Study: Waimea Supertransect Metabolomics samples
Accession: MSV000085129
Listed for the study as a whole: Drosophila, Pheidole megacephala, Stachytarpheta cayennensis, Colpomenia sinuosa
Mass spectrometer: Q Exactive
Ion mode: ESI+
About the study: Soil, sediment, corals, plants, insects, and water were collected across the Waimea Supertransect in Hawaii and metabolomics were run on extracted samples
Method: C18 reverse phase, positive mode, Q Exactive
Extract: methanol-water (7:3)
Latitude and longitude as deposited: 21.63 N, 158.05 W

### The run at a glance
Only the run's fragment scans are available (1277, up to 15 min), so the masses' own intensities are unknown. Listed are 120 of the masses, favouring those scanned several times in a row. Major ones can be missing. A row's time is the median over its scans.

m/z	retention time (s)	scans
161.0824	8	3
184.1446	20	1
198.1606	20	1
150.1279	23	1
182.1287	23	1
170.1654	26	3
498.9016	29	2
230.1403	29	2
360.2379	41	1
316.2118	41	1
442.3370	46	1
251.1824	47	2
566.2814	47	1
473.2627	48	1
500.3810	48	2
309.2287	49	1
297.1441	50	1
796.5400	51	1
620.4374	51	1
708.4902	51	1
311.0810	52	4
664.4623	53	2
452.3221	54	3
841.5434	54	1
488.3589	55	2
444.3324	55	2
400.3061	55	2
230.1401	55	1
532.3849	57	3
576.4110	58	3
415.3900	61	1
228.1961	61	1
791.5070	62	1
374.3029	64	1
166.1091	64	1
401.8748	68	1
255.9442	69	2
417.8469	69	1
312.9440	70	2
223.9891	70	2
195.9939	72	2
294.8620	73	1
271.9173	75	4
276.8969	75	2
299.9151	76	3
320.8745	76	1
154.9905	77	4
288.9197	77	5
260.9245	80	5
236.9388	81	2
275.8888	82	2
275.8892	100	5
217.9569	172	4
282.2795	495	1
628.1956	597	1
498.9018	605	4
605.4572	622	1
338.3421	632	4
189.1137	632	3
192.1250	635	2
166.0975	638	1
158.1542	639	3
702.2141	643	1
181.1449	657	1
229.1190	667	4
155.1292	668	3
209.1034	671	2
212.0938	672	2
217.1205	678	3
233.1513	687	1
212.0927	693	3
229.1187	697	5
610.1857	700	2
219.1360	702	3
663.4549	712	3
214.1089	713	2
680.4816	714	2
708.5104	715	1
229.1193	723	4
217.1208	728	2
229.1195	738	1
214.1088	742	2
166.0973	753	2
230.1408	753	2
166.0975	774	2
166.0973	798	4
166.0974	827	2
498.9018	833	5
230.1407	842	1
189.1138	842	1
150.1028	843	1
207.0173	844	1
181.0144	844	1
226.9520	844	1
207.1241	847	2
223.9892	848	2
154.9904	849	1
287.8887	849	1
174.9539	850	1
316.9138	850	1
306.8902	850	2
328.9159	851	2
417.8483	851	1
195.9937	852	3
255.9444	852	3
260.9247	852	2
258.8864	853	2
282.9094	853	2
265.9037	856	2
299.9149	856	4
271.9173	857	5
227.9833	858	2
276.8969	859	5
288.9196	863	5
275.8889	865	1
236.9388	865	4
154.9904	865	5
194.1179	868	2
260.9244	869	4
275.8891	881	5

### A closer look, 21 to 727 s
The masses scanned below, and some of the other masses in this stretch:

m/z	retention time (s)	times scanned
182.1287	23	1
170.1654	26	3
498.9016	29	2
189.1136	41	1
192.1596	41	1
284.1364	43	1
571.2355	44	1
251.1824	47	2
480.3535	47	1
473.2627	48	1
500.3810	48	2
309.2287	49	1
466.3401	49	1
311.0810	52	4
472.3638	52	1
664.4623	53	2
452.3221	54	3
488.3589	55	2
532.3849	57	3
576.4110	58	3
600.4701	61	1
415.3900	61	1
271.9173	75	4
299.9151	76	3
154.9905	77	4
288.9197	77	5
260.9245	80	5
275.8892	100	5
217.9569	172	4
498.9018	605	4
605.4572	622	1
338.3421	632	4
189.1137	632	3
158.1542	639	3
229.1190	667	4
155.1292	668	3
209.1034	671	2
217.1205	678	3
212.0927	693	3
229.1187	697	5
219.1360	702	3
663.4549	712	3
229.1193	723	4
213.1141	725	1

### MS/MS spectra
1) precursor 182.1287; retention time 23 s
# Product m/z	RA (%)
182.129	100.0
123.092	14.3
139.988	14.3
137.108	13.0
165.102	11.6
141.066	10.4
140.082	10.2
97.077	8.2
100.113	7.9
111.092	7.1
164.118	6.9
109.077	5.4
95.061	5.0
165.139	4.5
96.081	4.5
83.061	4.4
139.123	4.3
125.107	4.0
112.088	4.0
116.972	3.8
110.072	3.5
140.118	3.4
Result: Ion C9H16N3O+, likely [M+H]+ of C9H15N3O; structure open.
Peak assignments:
83.061 = C4H7N2+ loss of C5H9NO
95.061 = C5H7N2+ loss of C4H9NO
96.081 = C6H10N+ loss of C3H6N2O
97.077 = C5H9N2+ loss of C4H7NO
100.113 = C6H14N+ loss of C3H2N2O
109.077 = C6H9N2+ loss of C3H7NO
110.072 = C5H8N3+ loss of C4H8O
111.092 = C6H11N2+ loss of C3H5NO
112.088 = C5H10N3+ loss of C4H6O
123.092 = C7H11N2+ loss of C2H5NO
125.107 = C7H13N2+ loss of C2H3NO
137.108 = C8H13N2+ loss of CH3NO
139.123 = C8H15N2+ loss of HNCO
140.082 = C6H10N3O+ loss of C3H6
140.118 = C7H14N3+ loss of C2H2O
164.118 = C9H14N3+ loss of H2O
165.102 = C9H13N2O+ loss of NH3
182.129 = precursor

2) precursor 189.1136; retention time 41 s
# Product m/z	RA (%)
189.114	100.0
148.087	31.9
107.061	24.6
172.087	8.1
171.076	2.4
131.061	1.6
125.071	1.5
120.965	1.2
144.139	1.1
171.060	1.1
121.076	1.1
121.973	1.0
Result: Composition C10H13N4+; not identified further. This scan alone may not settle the call.
Peak assignments:
107.061 = C6H7N2+ loss of C4H6N2
131.061 = C8H7N2+ loss of C2H6N2
148.087 = C8H10N3+ loss of C2H3N
172.087 = C10H10N3+ loss of NH3
189.114 = precursor

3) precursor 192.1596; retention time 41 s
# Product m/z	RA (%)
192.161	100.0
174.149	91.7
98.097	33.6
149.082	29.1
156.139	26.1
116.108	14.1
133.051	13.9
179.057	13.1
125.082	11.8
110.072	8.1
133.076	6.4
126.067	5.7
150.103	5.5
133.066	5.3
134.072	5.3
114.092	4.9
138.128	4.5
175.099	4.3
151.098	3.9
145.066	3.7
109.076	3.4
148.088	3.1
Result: [M+H]+ of C9H21NO3; best candidate, uncertain: Triisopropanolamine, CC(O)CN(CC(C)O)CC(C)O.
Peak assignments:
98.097 = C6H12N+
114.092 = C6H12NO+
116.108 = C6H14NO+ loss of C3H8O2
138.128 = C9H16N+ loss of 3 H2O
156.139 = C9H18NO+ loss of 2 H2O
174.149 = C9H20NO2+ loss of H2O
192.161 = precursor
Ranked candidates for C9H21NO3 [M+H]+:
Triisopropanolamine, CC(O)CN(CC(C)O)CC(C)O (0.58)
something else (0.42)

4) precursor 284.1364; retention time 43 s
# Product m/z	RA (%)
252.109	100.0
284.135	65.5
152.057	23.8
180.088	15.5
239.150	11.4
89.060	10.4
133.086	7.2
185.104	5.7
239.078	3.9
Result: By mass alone: 133.086 C6H13O3+, 89.060 C4H9O2+. No formula scored well. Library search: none.

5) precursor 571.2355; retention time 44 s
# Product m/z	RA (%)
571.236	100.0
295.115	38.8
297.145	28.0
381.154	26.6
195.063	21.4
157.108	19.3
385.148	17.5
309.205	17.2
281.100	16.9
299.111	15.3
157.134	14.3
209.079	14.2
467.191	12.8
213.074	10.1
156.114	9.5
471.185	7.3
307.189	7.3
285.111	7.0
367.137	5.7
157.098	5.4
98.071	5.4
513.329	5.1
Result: Ion C25H40NaO13+, likely [M+Na]+ of C25H40O13; structure open. Class: Carboxylic acids and derivatives.
Peak assignments:
209.079 = C9H14NaO4+
213.074 = C8H14NaO5+
281.100 = C12H18NaO6+
285.111 = C15H18NaO4+
299.111 = C12H20NaO7+
307.189 = C16H28NaO4+
309.205 = C16H30NaO4+
381.154 = C17H26NaO8+
385.148 = C16H26NaO9+
467.191 = C21H32NaO10+
471.185 = C20H32NaO11+
571.236 = precursor
Ranked candidates for C25H40O13 [M+Na]+:
COC(=O)CC(C)OC(=O)CC(C)OC(=O)CC(C)OC(=O)CC(C)OC(=O)CC(C)OC(=O)CC(C)O (in silico) (0.18)
CCC(O)C(=O)OC(CC)C(=O)OC(CC)C(=O)OC(CC)C(=O)OC(CC)C(=O)OC(CC)C(=O)OC (0.04)
something else (0.78)

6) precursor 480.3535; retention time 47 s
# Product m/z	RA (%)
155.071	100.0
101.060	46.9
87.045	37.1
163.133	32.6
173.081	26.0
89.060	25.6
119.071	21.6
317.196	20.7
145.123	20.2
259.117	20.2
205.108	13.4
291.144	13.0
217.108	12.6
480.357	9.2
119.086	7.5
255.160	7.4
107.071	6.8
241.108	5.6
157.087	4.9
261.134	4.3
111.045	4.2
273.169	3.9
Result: Ion formula probably C24H50NO8+.
Peak assignments:
87.045 = C4H7O2+
89.060 = C4H9O2+
101.060 = C5H9O2+
107.071 = C4H11O3+
111.045 = C6H7O2+
119.071 = C5H11O3+
119.086 = C9H11+
145.123 = C8H17O2+
155.071 = C8H11O3+
157.087 = C8H13O3+
163.133 = C8H19O3+
173.081 = C8H13O4+
205.108 = C9H17O5+
217.108 = C10H17O5+
241.108 = C12H17O5+
255.160 = C14H23O4+
261.134 = C12H21O6+
480.357 = precursor

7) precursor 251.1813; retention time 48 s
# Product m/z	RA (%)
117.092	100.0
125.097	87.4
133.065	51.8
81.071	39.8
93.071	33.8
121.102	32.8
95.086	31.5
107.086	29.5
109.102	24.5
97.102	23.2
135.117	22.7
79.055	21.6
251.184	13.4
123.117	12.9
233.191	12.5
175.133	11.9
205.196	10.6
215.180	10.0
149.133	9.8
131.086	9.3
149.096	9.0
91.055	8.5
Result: By mass alone: 149.133 C11H17+, 135.117 C10H15+, 131.086 C10H11+, 123.117 C9H15+, 121.102 C9H13+, 107.086 C8H11+, 95.086 C7H11+, 93.071 C7H9+, 91.055 C7H7+, 81.071 C6H9+, 79.055 C6H7+. No formula scored well. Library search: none.

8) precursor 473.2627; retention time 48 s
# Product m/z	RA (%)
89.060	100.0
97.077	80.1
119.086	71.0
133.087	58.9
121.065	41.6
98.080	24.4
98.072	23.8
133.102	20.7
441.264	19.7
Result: By mass alone: 133.102 C10H13+, 133.087 C6H13O3+, 119.086 C9H11+, 98.072 C4H8N3+, 97.077 C5H9N2+, 89.060 C4H9O2+. Possible markers: 133.087 (polyethylene glycol unit), 89.060 (polyethylene glycol unit). No formula scored well. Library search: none.

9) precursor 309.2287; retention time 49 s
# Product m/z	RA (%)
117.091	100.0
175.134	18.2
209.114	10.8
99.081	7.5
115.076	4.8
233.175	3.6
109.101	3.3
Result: Ion formula probably C15H33O6+. This scan alone may not settle the call.
Peak assignments:
99.081 = C6H11O+
115.076 = C6H11O2+
117.091 = C6H13O2+
175.134 = C9H19O3+

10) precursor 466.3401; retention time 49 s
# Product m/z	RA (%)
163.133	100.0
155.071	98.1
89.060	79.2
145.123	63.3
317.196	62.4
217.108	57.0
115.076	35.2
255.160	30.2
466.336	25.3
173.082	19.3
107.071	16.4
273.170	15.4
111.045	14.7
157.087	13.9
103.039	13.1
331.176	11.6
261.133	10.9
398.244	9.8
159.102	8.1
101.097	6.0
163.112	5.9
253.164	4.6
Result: By mass alone: 173.082 C8H13O4+, 163.133 C8H19O3+, 163.112 C11H15O+, 159.102 C8H15O3+, 157.087 C8H13O3+, 155.071 C8H11O3+, 145.123 C8H17O2+, 115.076 C6H11O2+, 111.045 C6H7O2+, 107.071 C4H11O3+, 103.039 C4H7O3+, 101.097 C6H13O+, 89.060 C4H9O2+. Possible markers: 89.060 (polyethylene glycol unit). No formula scored well. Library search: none.

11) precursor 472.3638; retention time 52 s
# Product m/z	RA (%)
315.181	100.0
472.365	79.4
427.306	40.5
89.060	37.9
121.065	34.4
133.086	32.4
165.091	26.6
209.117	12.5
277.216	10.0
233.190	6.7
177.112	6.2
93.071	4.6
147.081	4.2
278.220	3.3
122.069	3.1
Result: Tentatively CCOCCOCCOCCOCCOCCOc1ccc(C(C)(C)CC(C)(C)C)cc1 or a related isomer (C26H46O6, [M+NH4]+). Class: Benzene and substituted derivatives.
Peak assignments:
93.071 = C7H9+
121.065 = C8H9O+
147.081 = C10H11O+
165.091 = C10H13O2+
209.117 = C12H17O3+
233.190 = C16H25O+
315.181 = C16H27O6+
472.365 = precursor
Ranked candidates for C26H46O6 [M+NH4]+:
CCOCCOCCOCCOCCOCCOc1ccc(C(C)(C)CC(C)(C)C)cc1 (0.12)
CCCCCCCC(C)(C)c1ccc(OCCOCCOCCOCCOCCO)cc1 (in silico) (0.03)
something else (0.85)

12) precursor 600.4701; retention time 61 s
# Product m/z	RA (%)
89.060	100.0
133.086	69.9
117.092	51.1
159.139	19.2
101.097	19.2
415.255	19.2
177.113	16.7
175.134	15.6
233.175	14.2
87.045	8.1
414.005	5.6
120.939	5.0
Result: Likely Polidocanol, CCCCCCCCCCCCOCCOCCOCCOCCOCCOCCOCCOCCOCCO or a close isomer (C30H62O10, [M+NH4]+). Class: Organooxygen compounds.
Peak assignments:
87.045 = C4H7O2+
89.060 = C4H9O2+
101.097 = C6H13O+
117.092 = C6H13O2+
133.086 = C6H13O3+
159.139 = C9H19O2+
175.134 = C9H19O3+
177.113 = C8H17O4+
233.175 = C12H25O4+
415.255 = C18H39O10+

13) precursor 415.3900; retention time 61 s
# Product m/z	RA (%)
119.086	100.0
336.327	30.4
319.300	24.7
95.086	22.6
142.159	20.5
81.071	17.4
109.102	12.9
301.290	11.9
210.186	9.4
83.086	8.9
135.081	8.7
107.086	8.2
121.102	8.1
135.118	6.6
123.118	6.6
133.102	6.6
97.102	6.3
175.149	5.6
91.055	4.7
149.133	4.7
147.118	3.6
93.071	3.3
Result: Ranked ion formulas (unconfirmed): C24H51N2O3+ 0.71. Top candidate: [M+H]+ of C24H50N2O3. Under C24H51N2O3+: assigned ions: 336.327 C22H42NO+, 301.290 C22H37+, 210.186 C13H24NO+, 175.149 C13H19+, 149.133 C11H17+, 142.159 C9H20N+, 135.118 C10H15+, 135.081 C9H11O+, 133.102 C10H13+, 123.118 C9H15+, 121.102 C9H13+, 119.086 C9H11+, 109.102 C8H13+, 107.086 C8H11+, 97.102 C7H13+, 95.086 C7H11+, 91.055 C7H7+, 83.086 C6H11+, 81.071 C6H9+. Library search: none.

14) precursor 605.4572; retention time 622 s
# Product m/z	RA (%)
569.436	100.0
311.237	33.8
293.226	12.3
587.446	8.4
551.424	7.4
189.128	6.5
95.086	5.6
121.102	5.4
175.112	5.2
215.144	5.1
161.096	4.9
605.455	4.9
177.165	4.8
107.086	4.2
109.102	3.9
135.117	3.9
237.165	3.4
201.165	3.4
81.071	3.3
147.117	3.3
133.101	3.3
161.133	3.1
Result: Composition C40H61O4+; not identified further.

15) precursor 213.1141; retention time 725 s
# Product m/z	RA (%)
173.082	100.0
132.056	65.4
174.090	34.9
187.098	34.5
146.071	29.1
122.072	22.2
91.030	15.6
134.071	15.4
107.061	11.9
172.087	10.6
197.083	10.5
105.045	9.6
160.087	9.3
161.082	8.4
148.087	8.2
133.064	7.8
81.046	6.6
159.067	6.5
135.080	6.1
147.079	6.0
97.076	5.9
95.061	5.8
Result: Ion formula probably C12H13N4+. This ion alone may not settle the call.
Peak assignments:
81.046 = C4H5N2+
91.030 = C5H3N2+
95.061 = C5H7N2+
97.076 = C5H9N2+
105.045 = C6H5N2+
107.061 = C6H7N2+
122.072 = C6H8N3+ loss of C6H5N
132.056 = C7H6N3+ loss of C5H7N
134.071 = C7H8N3+ loss of C5H5N
146.071 = C8H8N3+ loss of C4H5N
148.087 = C8H10N3+ loss of C4H3N
159.067 = C8H7N4+ loss of C4H6
160.087 = C9H10N3+ loss of C3H3N
161.082 = C8H9N4+ loss of C4H4
172.087 = C10H10N3+ loss of C2H3N
173.082 = C9H9N4+ loss of C3H4
174.090 = C9H10N4+•
187.098 = C10H11N4+ loss of C2H2
197.083 = C11H9N4+ loss of CH4

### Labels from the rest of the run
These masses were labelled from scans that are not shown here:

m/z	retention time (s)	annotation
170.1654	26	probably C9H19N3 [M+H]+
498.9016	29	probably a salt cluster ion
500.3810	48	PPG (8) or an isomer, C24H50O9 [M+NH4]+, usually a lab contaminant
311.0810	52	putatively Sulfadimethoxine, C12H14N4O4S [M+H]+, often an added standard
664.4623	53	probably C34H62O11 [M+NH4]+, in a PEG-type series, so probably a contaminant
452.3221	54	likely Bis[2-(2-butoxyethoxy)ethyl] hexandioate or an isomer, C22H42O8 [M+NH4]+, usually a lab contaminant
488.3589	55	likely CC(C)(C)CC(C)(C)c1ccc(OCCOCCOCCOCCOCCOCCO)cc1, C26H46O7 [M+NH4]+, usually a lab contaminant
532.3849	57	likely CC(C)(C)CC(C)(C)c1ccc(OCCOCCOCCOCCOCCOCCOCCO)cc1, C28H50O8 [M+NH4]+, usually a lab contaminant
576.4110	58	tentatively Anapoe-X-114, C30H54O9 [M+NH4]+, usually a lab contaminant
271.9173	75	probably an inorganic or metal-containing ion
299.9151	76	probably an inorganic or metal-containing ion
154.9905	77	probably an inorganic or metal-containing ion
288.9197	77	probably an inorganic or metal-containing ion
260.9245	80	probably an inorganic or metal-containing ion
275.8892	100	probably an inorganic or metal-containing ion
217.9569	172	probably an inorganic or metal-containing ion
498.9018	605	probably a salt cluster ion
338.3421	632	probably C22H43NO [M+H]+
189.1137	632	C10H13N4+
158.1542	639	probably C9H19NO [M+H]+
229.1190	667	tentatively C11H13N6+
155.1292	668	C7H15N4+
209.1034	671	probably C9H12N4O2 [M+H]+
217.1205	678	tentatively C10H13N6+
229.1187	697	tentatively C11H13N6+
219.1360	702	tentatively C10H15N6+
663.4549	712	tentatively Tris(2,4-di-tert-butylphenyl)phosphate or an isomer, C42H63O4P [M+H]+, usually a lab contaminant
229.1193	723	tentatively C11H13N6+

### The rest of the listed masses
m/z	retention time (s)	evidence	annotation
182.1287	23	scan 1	probably C9H15N3O [M+H]+
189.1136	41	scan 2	probably C10H13N4+
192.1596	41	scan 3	tentatively Triisopropanolamine, C9H21NO3 [M+H]+, usually a lab contaminant
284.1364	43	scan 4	unlabelled
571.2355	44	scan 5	probably C25H40O13 [M+Na]+
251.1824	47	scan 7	unlabelled
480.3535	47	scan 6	tentatively C24H50NO8+
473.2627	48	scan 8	unlabelled
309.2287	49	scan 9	tentatively C15H33O6+
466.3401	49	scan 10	unlabelled
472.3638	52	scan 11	tentatively CCOCCOCCOCCOCCOCCOc1ccc(C(C)(C)CC(C)(C)C)cc1 or an isomer, C26H46O6 [M+NH4]+, usually a lab contaminant
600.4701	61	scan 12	likely Polidocanol or an isomer, C30H62O10 [M+NH4]+, usually a lab contaminant
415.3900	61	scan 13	unlabelled
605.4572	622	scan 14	probably C40H61O4+
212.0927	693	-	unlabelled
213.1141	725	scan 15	tentatively C12H13N4+